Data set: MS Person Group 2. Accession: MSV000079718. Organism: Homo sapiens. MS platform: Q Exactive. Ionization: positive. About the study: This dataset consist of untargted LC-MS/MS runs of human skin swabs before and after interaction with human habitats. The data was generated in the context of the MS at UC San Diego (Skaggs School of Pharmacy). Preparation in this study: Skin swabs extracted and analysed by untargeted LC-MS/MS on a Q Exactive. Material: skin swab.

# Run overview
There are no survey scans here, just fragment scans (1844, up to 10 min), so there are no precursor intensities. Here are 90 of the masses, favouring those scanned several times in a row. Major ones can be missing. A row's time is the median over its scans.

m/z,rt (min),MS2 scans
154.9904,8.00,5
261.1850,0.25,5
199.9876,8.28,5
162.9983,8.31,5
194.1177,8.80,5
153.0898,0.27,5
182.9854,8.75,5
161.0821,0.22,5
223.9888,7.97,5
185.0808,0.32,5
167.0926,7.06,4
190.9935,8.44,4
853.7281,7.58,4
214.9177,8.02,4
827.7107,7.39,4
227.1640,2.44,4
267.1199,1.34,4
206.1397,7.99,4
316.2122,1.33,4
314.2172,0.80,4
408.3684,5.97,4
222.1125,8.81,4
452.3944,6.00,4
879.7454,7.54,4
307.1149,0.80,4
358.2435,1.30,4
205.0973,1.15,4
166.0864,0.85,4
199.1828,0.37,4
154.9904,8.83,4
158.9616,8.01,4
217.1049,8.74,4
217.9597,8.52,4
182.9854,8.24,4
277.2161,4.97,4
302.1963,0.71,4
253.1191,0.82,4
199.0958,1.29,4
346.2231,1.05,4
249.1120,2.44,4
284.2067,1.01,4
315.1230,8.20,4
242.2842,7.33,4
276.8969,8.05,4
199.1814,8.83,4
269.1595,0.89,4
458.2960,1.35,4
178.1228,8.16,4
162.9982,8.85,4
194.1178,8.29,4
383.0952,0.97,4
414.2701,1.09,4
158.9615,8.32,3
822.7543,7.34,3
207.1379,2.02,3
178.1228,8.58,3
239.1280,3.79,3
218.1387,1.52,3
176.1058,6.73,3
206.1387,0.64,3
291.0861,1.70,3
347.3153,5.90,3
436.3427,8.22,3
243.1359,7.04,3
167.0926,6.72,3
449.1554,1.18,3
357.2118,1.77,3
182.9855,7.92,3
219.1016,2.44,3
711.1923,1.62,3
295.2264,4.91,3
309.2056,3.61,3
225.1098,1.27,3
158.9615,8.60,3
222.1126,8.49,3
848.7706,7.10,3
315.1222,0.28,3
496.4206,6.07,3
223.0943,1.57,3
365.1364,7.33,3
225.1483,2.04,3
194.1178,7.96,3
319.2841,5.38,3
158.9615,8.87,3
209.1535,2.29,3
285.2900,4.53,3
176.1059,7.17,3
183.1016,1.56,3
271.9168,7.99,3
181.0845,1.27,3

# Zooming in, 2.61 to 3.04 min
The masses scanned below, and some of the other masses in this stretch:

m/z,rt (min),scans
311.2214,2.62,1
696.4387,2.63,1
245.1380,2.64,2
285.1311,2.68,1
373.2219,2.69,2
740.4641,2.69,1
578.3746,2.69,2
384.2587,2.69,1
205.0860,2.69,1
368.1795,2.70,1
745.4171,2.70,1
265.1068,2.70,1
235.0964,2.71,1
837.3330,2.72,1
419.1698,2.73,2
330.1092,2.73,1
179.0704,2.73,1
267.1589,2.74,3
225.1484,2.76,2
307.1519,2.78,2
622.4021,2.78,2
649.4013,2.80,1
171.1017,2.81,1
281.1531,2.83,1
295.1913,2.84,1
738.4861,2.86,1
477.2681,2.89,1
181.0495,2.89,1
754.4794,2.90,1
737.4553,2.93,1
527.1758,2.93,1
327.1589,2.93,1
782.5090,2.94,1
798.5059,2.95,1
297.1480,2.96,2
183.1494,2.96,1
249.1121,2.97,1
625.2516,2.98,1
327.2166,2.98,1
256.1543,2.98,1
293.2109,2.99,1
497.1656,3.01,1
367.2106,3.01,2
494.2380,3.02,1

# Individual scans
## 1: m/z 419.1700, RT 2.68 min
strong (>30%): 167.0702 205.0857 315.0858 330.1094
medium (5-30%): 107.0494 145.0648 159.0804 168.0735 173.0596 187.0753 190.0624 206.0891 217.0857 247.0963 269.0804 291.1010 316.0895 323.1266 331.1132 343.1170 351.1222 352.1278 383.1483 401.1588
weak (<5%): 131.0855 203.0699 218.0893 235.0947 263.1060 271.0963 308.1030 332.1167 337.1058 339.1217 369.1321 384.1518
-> Likely syringaresinol, COc1cc(C2OCC3C(c4cc(OC)c(O)c(OC)c4)OCC23)cc(OC)c1O or a close isomer (C22H26O8, [M+H]+). Estimated probability 0.80.
Fragment ions: m/z 107.0494 C7H7O+ | m/z 145.0648 C10H9O+ | m/z 159.0804 C11H11O+ | m/z 167.0702 C9H11O3+ | m/z 173.0596 C11H9O2+ | m/z 187.0753 C12H11O2+ | m/z 205.0857 C12H13O3+ | m/z 217.0857 C13H13O3+ | m/z 247.0963 C14H15O4+ | m/z 269.0804 C16H13O4+ | m/z 291.1010 C19H15O3+ | m/z 315.0858 C17H15O6+ | m/z 330.1094 C18H18O6+• | m/z 339.1217 C20H19O5+ | m/z 343.1170 C19H19O6+ | m/z 351.1222 C21H19O5+ | m/z 369.1321 C21H21O6+ | m/z 383.1483 C22H23O6+ | m/z 401.1588 C22H25O7+
Possible structures for C22H26O8 [M+H]+ (probability): syringaresinol, COc1cc(C2OCC3C(c4cc(OC)c(O)c(OC)c4)OCC23)cc(OC)c1O, p=45% | not listed, p=55%

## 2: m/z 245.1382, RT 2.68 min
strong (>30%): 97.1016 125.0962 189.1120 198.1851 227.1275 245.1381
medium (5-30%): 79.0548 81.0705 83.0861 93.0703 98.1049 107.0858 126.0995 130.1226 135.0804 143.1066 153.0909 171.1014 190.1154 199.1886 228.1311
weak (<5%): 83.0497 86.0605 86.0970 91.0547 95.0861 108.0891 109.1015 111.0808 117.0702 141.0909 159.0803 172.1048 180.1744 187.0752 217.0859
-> Composition C12H21O5+; not identified further. Estimated probability 0.99.
Fragment ions: m/z 79.0548 C6H7+ | m/z 81.0705 C6H9+ | m/z 83.0861 C6H11+ | m/z 93.0703 C7H9+ | m/z 97.1016 C7H13+ | m/z 107.0858 C8H11+ | m/z 109.1015 C8H13+ | m/z 125.0962 C8H13O+ | m/z 135.0804 C9H11O+ | m/z 141.0909 C8H13O2+ | m/z 143.1066 C8H15O2+ | m/z 153.0909 C9H13O2+ | m/z 171.1014 C9H15O3+ | m/z 189.1120 C9H17O4+ | m/z 227.1275 C12H19O4+ | m/z 245.1381 precursor

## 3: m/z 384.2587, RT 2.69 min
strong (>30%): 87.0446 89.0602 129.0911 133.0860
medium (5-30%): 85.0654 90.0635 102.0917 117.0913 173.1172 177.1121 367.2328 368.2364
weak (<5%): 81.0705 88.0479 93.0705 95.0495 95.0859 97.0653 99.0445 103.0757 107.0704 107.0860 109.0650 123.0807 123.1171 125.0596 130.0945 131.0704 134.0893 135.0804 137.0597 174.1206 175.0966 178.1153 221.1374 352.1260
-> C17H38NO8+; most likely C17H34O8 as [M+NH4]+. No structure assigned. Estimated probability 0.95.
Fragment ions: m/z 85.0654 C5H9O+ | m/z 87.0446 C4H7O2+ | m/z 89.0602 C4H9O2+ | m/z 99.0445 C5H7O2+ | m/z 117.0913 C6H13O2+ | m/z 129.0911 C7H13O2+ | m/z 173.1172 C9H17O3+ | m/z 177.1121 C8H17O4+ | m/z 367.2328 C17H35O8+
Possible structures for C17H34O8 [M+NH4]+ (probability): C=CCOCCOCCOCCOCCOCCOCCOCCO, p=25% | 1,4,7,10,13,16,19,22-octaoxacyclopentacosane, C1COCCOCCOCCOCCOCCOCCOCCOC1, p=5% | not listed, p=70%

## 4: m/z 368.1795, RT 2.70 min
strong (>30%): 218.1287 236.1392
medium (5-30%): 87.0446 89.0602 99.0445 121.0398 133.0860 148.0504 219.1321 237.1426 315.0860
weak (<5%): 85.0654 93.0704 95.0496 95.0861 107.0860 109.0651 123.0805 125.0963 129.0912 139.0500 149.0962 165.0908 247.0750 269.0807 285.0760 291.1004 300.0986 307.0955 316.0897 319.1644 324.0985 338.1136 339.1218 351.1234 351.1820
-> C17H26N3O6+; most likely C17H25N3O6 as [M+H]+. No structure assigned. Estimated probability 0.90.
Fragment ions: m/z 87.0446 C4H7O2+ | m/z 89.0602 C4H9O2+ | m/z 99.0445 C5H7O2+ | m/z 121.0398 C6H5N2O+ | m/z 148.0504 C7H6N3O+ | m/z 218.1287 C12H16N3O+ | m/z 236.1392 C12H18N3O2+
Possible structures for C17H25N3O6 [M+H]+ (probability): CCCCCC(O)c1cnc2ccn(C3OC(CO)C(O)C3O)c(=O)n12 (in silico), p=16% | CCCC(=O)CC(C)=Cc1cn(C2OC(CO)C(O)C2O)c(=O)nc1N, p=5% | not listed, p=79%

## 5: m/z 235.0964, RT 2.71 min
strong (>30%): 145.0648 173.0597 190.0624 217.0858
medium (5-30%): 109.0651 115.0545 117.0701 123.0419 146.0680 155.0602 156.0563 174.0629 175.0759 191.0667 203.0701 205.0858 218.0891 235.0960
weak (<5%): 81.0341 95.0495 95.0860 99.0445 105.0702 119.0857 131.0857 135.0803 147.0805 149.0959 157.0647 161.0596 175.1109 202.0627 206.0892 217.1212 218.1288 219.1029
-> Composition C13H15O4+; not identified further. Estimated probability 1.00.
Fragment ions: m/z 81.0341 C5H5O+ | m/z 109.0651 C7H9O+ | m/z 115.0545 C9H7+ | m/z 117.0701 C9H9+ | m/z 145.0648 C10H9O+ | m/z 147.0805 C10H11O+ | m/z 161.0596 C10H9O2+ | m/z 173.0597 C11H9O2+ | m/z 175.0759 C11H11O2+ | m/z 190.0624 C11H10O3+• | m/z 203.0701 C12H11O3+ | m/z 205.0858 C12H13O3+ | m/z 217.0858 C13H13O3+ | m/z 235.0960 precursor

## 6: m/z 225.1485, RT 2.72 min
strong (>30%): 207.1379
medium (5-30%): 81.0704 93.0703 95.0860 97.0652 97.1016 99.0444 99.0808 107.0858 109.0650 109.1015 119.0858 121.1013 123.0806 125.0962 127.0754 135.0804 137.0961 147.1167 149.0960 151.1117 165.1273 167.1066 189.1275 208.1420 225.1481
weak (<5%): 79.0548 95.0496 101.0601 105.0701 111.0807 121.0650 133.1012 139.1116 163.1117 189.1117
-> C13H21O3+; most likely C13H20O3 as [M+H]+. No structure assigned. Estimated probability 0.89.
Fragment ions: m/z 81.0704 C6H9+ | m/z 93.0703 C7H9+ | m/z 95.0496 C6H7O+ | m/z 95.0860 C7H11+ | m/z 97.0652 C6H9O+ | m/z 97.1016 C7H13+ | m/z 99.0444 C5H7O2+ | m/z 99.0808 C6H11O+ | m/z 101.0601 C5H9O2+ | m/z 107.0858 C8H11+ | m/z 109.0650 C7H9O+ | m/z 109.1015 C8H13+ | m/z 119.0858 C9H11+ | m/z 121.0650 C8H9O+ | m/z 121.1013 C9H13+ | m/z 123.0806 C8H11O+ | m/z 125.0962 C8H13O+ | m/z 127.0754 C7H11O2+ | m/z 135.0804 C9H11O+ | m/z 137.0961 C9H13O+ | m/z 147.1167 C11H15+ | m/z 149.0960 C10H13O+ | m/z 151.1117 C10H15O+ | m/z 165.1273 C11H17O+ | m/z 167.1066 C10H15O2+ | m/z 189.1275 C13H17O+ | m/z 207.1379 C13H19O2+ | m/z 225.1481 precursor

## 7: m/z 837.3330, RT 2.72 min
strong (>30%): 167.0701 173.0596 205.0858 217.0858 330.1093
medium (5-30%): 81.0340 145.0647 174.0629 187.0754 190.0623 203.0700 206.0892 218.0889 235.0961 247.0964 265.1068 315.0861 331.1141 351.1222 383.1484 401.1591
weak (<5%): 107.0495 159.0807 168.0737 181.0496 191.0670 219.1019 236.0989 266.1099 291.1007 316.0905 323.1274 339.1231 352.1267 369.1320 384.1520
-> Appears at about the same time as scan 1, and the two masses fit one molecule, C22H26O8, as [M+H]+ there and [2M+H]+ here. That would make the ion C44H53O16+.
Fragment ions: m/z 81.0340 C5H5O+ | m/z 145.0647 C10H9O+ | m/z 167.0701 C9H11O3+ | m/z 173.0596 C11H9O2+ | m/z 187.0754 C12H11O2+ | m/z 190.0623 C11H10O3+• | m/z 203.0700 C12H11O3+ | m/z 205.0858 C12H13O3+ | m/z 217.0858 C13H13O3+ | m/z 219.1019 C13H15O3+ | m/z 235.0961 C13H15O4+ | m/z 247.0964 C14H15O4+ | m/z 265.1068 C14H17O5+ | m/z 315.0861 C17H15O6+ | m/z 330.1093 C18H18O6+• | m/z 351.1222 C21H19O5+ | m/z 383.1484 C22H23O6+ | m/z 401.1591 C22H25O7+

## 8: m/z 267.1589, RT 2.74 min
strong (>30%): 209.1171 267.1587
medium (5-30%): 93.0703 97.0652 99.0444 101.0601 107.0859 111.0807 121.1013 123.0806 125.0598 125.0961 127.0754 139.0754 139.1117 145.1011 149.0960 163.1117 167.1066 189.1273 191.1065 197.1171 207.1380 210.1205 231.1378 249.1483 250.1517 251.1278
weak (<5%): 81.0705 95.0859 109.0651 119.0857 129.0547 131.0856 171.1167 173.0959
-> Composition C15H23O4+; not identified further. Estimated probability 1.00.
Fragment ions: m/z 81.0705 C6H9+ | m/z 93.0703 C7H9+ | m/z 95.0859 C7H11+ | m/z 97.0652 C6H9O+ | m/z 99.0444 C5H7O2+ | m/z 101.0601 C5H9O2+ | m/z 107.0859 C8H11+ | m/z 109.0651 C7H9O+ | m/z 111.0807 C7H11O+ | m/z 119.0857 C9H11+ | m/z 121.1013 C9H13+ | m/z 123.0806 C8H11O+ | m/z 125.0598 C7H9O2+ | m/z 125.0961 C8H13O+ | m/z 127.0754 C7H11O2+ | m/z 129.0547 C6H9O3+ | m/z 131.0856 C10H11+ | m/z 139.0754 C8H11O2+ | m/z 139.1117 C9H15O+ | m/z 145.1011 C11H13+ | m/z 149.0960 C10H13O+ | m/z 163.1117 C11H15O+ | m/z 167.1066 C10H15O2+ | m/z 171.1167 C13H15+ | m/z 173.0959 C12H13O+ | m/z 189.1273 C13H17O+ | m/z 191.1065 C12H15O2+ | m/z 197.1171 C11H17O3+ | m/z 207.1380 C13H19O2+ | m/z 209.1171 C12H17O3+ | m/z 231.1378 C15H19O2+ | m/z 249.1483 C15H21O3+ | m/z 251.1278 C14H19O4+ | m/z 267.1587 precursor

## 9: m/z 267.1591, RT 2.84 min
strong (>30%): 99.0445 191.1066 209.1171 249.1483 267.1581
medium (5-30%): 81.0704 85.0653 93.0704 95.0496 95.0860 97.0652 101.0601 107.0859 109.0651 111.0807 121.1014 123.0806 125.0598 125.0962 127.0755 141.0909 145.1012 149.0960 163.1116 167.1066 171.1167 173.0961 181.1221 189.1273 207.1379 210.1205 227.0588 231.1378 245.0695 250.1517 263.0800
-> Composition C15H23O4+; not identified further. Estimated probability 1.00.
Fragment ions: m/z 81.0704 C6H9+ | m/z 85.0653 C5H9O+ | m/z 93.0704 C7H9+ | m/z 95.0496 C6H7O+ | m/z 95.0860 C7H11+ | m/z 97.0652 C6H9O+ | m/z 99.0445 C5H7O2+ | m/z 101.0601 C5H9O2+ | m/z 107.0859 C8H11+ | m/z 109.0651 C7H9O+ | m/z 111.0807 C7H11O+ | m/z 121.1014 C9H13+ | m/z 123.0806 C8H11O+ | m/z 125.0598 C7H9O2+ | m/z 125.0962 C8H13O+ | m/z 127.0755 C7H11O2+ | m/z 141.0909 C8H13O2+ | m/z 145.1012 C11H13+ | m/z 149.0960 C10H13O+ | m/z 163.1116 C11H15O+ | m/z 167.1066 C10H15O2+ | m/z 171.1167 C13H15+ | m/z 173.0961 C12H13O+ | m/z 181.1221 C11H17O2+ | m/z 189.1273 C13H17O+ | m/z 191.1066 C12H15O2+ | m/z 207.1379 C13H19O2+ | m/z 209.1171 C12H17O3+ | m/z 231.1378 C15H19O2+ | m/z 249.1483 C15H21O3+ | m/z 267.1581 precursor

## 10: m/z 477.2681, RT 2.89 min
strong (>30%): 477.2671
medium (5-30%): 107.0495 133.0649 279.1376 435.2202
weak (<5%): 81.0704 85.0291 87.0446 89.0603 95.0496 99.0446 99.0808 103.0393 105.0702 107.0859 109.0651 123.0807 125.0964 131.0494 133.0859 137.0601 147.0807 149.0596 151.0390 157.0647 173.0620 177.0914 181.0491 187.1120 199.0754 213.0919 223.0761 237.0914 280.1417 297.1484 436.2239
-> Ion formula probably C21H42NaO10+. This ion alone may not settle the call. Estimated probability 0.64.
Fragment ions: m/z 81.0704 C6H9+ | m/z 85.0291 C4H5O2+ | m/z 87.0446 C4H7O2+ | m/z 89.0603 C4H9O2+ | m/z 95.0496 C6H7O+ | m/z 99.0446 C5H7O2+ | m/z 99.0808 C6H11O+ | m/z 103.0393 C4H7O3+ | m/z 105.0702 C8H9+ | m/z 107.0495 C7H7O+ | m/z 107.0859 C8H11+ | m/z 109.0651 C7H9O+ | m/z 123.0807 C8H11O+ | m/z 125.0964 C8H13O+ | m/z 131.0494 C9H7O+ | m/z 133.0649 C9H9O+ | m/z 137.0601 C8H9O2+ | m/z 147.0807 C10H11O+ | m/z 149.0596 C9H9O2+ | m/z 151.0390 C8H7O3+ | m/z 157.0647 C11H9O+ | m/z 177.0914 C11H13O2+ | m/z 181.0491 C9H9O4+ | m/z 187.1120 C13H15O+ | m/z 199.0754 C13H11O2+ | m/z 213.0919 C14H13O2+ | m/z 435.2202 C18H36NaO10+ | m/z 477.2671 precursor

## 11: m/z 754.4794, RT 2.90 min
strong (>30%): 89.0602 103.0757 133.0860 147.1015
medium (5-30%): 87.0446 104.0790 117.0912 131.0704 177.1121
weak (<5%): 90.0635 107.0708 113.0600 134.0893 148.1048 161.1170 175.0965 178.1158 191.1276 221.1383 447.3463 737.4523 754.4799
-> C33H72NO17+; most likely C33H68O17 as [M+NH4]+. No structure assigned. Estimated probability 0.94. Class: Organooxygen compounds.
Fragment ions: m/z 87.0446 C4H7O2+ | m/z 89.0602 C4H9O2+ | m/z 103.0757 C5H11O2+ | m/z 117.0912 C6H13O2+ | m/z 131.0704 C6H11O3+ | m/z 147.1015 C7H15O3+ | m/z 177.1121 C8H17O4+ | m/z 754.4799 precursor
Possible structures for C33H68O17 [M+NH4]+ (probability): COCCOCCOCCOCCOCCOCCOCCOCCOCCOCCOCCOCCOCCOCCOCCOCCO, p=48% | not listed, p=52%

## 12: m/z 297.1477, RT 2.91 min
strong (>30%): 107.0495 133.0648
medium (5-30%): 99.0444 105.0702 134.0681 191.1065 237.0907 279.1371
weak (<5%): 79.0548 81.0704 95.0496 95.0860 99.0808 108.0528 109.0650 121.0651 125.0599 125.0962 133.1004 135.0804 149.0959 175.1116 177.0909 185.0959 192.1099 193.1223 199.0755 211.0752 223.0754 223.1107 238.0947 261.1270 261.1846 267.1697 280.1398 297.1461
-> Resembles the [M+H-H2O]+ spectrum of Enterolactone (O=C1OCC(Cc2cccc(O)c2)C1Cc1cccc(O)c1, m/z 281.1172); the precursor differs by +CH4. That gives C19H21O3+. The formula is firmer than the structure.
Fragment ions: m/z 81.0704 C6H9+ | m/z 95.0860 C7H11+ | m/z 105.0702 C8H9+ | m/z 107.0495 C7H7O+ | m/z 133.0648 C9H9O+ | m/z 149.0959 C10H13O+ | m/z 261.1270 C19H17O+ | m/z 279.1371 C19H19O2+ | m/z 297.1461 precursor

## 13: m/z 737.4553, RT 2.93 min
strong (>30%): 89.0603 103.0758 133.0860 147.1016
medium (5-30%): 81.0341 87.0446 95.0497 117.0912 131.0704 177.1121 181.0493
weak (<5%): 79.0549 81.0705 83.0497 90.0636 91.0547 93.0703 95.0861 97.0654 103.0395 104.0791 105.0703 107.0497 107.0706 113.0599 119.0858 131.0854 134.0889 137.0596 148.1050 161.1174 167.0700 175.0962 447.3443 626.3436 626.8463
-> Elutes with scan 11, and together they fit one molecule, C33H68O17, as [M+NH4]+ there and [M+H]+ here. Going by this scan only: By mass alone: 147.1016 C7H15O3+, 131.0704 C6H11O3+, 117.0912 C6H13O2+, 103.0758 C5H11O2+, 95.0497 C6H7O+, 89.0603 C4H9O2+, 87.0446 C4H7O2+, 81.0341 C5H5O+. Formula: undetermined. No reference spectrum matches.

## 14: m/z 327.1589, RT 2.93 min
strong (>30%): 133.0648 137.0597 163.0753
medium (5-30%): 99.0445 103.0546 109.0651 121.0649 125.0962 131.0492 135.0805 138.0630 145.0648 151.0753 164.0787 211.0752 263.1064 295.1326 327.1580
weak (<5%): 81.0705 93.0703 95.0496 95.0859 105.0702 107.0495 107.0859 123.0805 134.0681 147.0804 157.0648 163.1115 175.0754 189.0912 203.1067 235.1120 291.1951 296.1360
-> Composition C20H23O4+; not identified further. Estimated probability 1.00.
Fragment ions: m/z 93.0703 C7H9+ | m/z 99.0445 C5H7O2+ | m/z 103.0546 C8H7+ | m/z 105.0702 C8H9+ | m/z 107.0859 C8H11+ | m/z 109.0651 C7H9O+ | m/z 121.0649 C8H9O+ | m/z 123.0805 C8H11O+ | m/z 125.0962 C8H13O+ | m/z 131.0492 C9H7O+ | m/z 133.0648 C9H9O+ | m/z 135.0805 C9H11O+ | m/z 137.0597 C8H9O2+ | m/z 145.0648 C10H9O+ | m/z 151.0753 C9H11O2+ | m/z 163.0753 C10H11O2+ | m/z 211.0752 C14H11O2+ | m/z 263.1064 C18H15O2+ | m/z 295.1326 C19H19O3+ | m/z 327.1580 precursor

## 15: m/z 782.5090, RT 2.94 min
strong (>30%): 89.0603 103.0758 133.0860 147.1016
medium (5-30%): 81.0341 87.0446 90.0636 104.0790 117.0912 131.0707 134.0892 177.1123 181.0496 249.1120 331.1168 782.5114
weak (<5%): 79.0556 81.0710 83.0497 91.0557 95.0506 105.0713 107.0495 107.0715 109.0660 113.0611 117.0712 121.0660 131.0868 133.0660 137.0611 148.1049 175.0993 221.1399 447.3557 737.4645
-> By mass alone: 147.1016 C7H15O3+, 131.0707 C6H11O3+, 117.0912 C6H13O2+, 103.0758 C5H11O2+, 89.0603 C4H9O2+, 87.0446 C4H7O2+, 81.0341 C5H5O+. Formula: undetermined. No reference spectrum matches.

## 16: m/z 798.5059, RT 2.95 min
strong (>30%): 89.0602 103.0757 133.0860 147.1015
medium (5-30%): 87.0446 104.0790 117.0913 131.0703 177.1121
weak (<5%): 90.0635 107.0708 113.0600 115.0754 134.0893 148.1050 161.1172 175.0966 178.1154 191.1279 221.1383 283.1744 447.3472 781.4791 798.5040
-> C35H76NO18+; most likely C35H72O18 as [M+NH4]+. No structure assigned. Estimated probability 0.93. Class: Organooxygen compounds.
Fragment ions: m/z 87.0446 C4H7O2+ | m/z 89.0602 C4H9O2+ | m/z 103.0757 C5H11O2+ | m/z 117.0913 C6H13O2+ | m/z 131.0703 C6H11O3+ | m/z 147.1015 C7H15O3+ | m/z 177.1121 C8H17O4+ | m/z 798.5040 precursor
Possible structures for C35H72O18 [M+NH4]+ (probability): COCCOCCOCCOCCOCCOCCOCCOCCOCCOCCOCCOCCOCCOCCOCCOCCOCCO, p=45% | COCCOCCOCCOCCOCC(COCCOCCOCCOCCOC)(COCCOCCOCCOCCOC)COCC(O)CO, p=4% | not listed, p=51%

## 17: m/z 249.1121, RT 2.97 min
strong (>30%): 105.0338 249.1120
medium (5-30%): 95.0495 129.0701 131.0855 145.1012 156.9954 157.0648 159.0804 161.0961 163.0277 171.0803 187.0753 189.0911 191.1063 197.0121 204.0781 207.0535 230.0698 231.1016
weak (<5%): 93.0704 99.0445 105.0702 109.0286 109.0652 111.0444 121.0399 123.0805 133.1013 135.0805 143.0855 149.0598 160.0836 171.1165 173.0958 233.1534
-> Composition C14H17O4+; not identified further. Estimated probability 1.00.
Fragment ions: m/z 93.0704 C7H9+ | m/z 95.0495 C6H7O+ | m/z 99.0445 C5H7O2+ | m/z 105.0338 C7H5O+ | m/z 105.0702 C8H9+ | m/z 109.0286 C6H5O2+ | m/z 109.0652 C7H9O+ | m/z 111.0444 C6H7O2+ | m/z 123.0805 C8H11O+ | m/z 129.0701 C10H9+ | m/z 131.0855 C10H11+ | m/z 135.0805 C9H11O+ | m/z 143.0855 C11H11+ | m/z 145.1012 C11H13+ | m/z 149.0598 C9H9O2+ | m/z 157.0648 C11H9O+ | m/z 159.0804 C11H11O+ | m/z 161.0961 C11H13O+ | m/z 171.0803 C12H11O+ | m/z 171.1165 C13H15+ | m/z 173.0958 C12H13O+ | m/z 187.0753 C12H11O2+ | m/z 189.0911 C12H13O2+ | m/z 191.1063 C12H15O2+ | m/z 204.0781 C12H12O3+• | m/z 231.1016 C14H15O3+ | m/z 249.1120 precursor

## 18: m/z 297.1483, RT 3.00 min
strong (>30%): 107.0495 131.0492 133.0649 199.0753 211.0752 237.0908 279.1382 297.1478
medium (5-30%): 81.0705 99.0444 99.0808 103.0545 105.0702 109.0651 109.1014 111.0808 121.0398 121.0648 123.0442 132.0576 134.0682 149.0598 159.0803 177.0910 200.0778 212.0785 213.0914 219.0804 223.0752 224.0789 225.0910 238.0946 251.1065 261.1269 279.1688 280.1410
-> Composition C19H21O3+; not identified further. Estimated probability 0.98.
Fragment ions: m/z 81.0705 C6H9+ | m/z 99.0444 C5H7O2+ | m/z 99.0808 C6H11O+ | m/z 103.0545 C8H7+ | m/z 105.0702 C8H9+ | m/z 107.0495 C7H7O+ | m/z 109.0651 C7H9O+ | m/z 109.1014 C8H13+ | m/z 111.0808 C7H11O+ | m/z 121.0648 C8H9O+ | m/z 131.0492 C9H7O+ | m/z 132.0576 C9H8O+• | m/z 133.0649 C9H9O+ | m/z 149.0598 C9H9O2+ | m/z 159.0803 C11H11O+ | m/z 177.0910 C11H13O2+ | m/z 199.0753 C13H11O2+ | m/z 211.0752 C14H11O2+ | m/z 213.0914 C14H13O2+ | m/z 219.0804 C16H11O+ | m/z 223.0752 C15H11O2+ | m/z 225.0910 C15H13O2+ | m/z 237.0908 C16H13O2+ | m/z 251.1065 C17H15O2+ | m/z 261.1269 C19H17O+ | m/z 279.1382 C19H19O2+ | m/z 297.1478 precursor

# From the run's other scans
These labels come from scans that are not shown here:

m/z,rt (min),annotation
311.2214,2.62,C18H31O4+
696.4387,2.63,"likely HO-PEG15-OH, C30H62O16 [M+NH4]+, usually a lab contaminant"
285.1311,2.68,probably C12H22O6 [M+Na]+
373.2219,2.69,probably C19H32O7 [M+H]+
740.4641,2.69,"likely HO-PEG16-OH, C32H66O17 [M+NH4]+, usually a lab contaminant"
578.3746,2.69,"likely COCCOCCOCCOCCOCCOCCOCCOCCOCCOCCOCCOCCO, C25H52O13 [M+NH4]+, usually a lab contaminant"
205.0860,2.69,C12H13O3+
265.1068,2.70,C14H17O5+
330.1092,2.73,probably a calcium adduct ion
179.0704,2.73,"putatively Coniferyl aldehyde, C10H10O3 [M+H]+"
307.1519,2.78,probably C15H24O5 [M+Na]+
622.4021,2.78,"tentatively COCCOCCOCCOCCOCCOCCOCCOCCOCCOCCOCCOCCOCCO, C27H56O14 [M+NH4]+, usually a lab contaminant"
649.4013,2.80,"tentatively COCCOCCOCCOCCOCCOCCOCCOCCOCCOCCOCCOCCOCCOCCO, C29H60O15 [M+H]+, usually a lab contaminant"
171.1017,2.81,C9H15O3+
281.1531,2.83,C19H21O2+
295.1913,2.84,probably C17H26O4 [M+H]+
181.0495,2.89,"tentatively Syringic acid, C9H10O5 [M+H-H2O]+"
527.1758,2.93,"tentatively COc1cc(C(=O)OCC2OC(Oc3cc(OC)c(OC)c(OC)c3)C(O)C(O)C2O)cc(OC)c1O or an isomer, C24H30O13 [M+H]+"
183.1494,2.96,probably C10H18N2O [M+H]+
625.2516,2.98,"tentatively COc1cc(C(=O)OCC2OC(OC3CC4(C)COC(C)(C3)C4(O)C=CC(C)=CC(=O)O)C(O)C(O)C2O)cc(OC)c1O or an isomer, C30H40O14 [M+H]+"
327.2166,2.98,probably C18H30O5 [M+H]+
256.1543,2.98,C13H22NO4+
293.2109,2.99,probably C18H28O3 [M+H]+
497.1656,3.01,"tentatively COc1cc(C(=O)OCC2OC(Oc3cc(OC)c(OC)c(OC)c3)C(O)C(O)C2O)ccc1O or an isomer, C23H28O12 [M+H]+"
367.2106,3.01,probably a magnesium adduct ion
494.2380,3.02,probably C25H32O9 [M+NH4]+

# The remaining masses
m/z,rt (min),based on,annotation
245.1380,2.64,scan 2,C12H21O5+
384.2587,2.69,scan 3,probably C17H34O8 [M+NH4]+
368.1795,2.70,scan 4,probably C17H25N3O6 [M+H]+
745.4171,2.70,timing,"probably [M+Na]+ of the molecule that gives 740.4641 (likely HO-PEG16-OH), usually a lab contaminant"
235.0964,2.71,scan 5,C13H15O4+
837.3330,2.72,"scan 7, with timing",probably [2M+H]+ of the molecule that gives 419.1698 (likely syringaresinol or an isomer)
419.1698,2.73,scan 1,"likely syringaresinol or an isomer, C22H26O8 [M+H]+"
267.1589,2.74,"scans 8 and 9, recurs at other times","C15H23O4+ (perhaps background, or a peak's tail)"
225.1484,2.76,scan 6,probably C13H20O3 [M+H]+
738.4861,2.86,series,"probably a PEG-type polymer or detergent, one of a series 44.026 Da apart in neutral mass"
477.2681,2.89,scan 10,tentatively C21H42NaO10+
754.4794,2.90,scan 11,"probably C33H68O17 [M+NH4]+, in a PEG-type series, so probably a contaminant"
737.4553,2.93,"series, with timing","probably [M+H]+ of the molecule that gives 754.4794 (C33H68O17), in a PEG-type series, so probably a contaminant"
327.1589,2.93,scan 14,C20H23O4+
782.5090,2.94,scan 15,unassigned
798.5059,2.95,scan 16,"probably C35H72O18 [M+NH4]+, in a PEG-type series, so probably a contaminant"
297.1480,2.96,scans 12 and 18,C19H21O3+
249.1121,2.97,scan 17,C14H17O4+

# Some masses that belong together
- At 2.69 min, 2 masses probably come from one molecule, likely HO-PEG16-OH (C32H66O17), usually a lab contaminant: 740.4641 [M+NH4]+ and 745.4171 [M+Na]+.
- At 2.73 min, 2 masses probably come from one molecule, likely syringaresinol or an isomer (C22H26O8): 419.1698 [M+H]+ and 837.3330 [2M+H]+.
- At 2.90 min, 2 masses probably come from one molecule, C33H68O17, in a PEG-type series, so probably a contaminant: 754.4794 [M+NH4]+ and 737.4553 [M+H]+.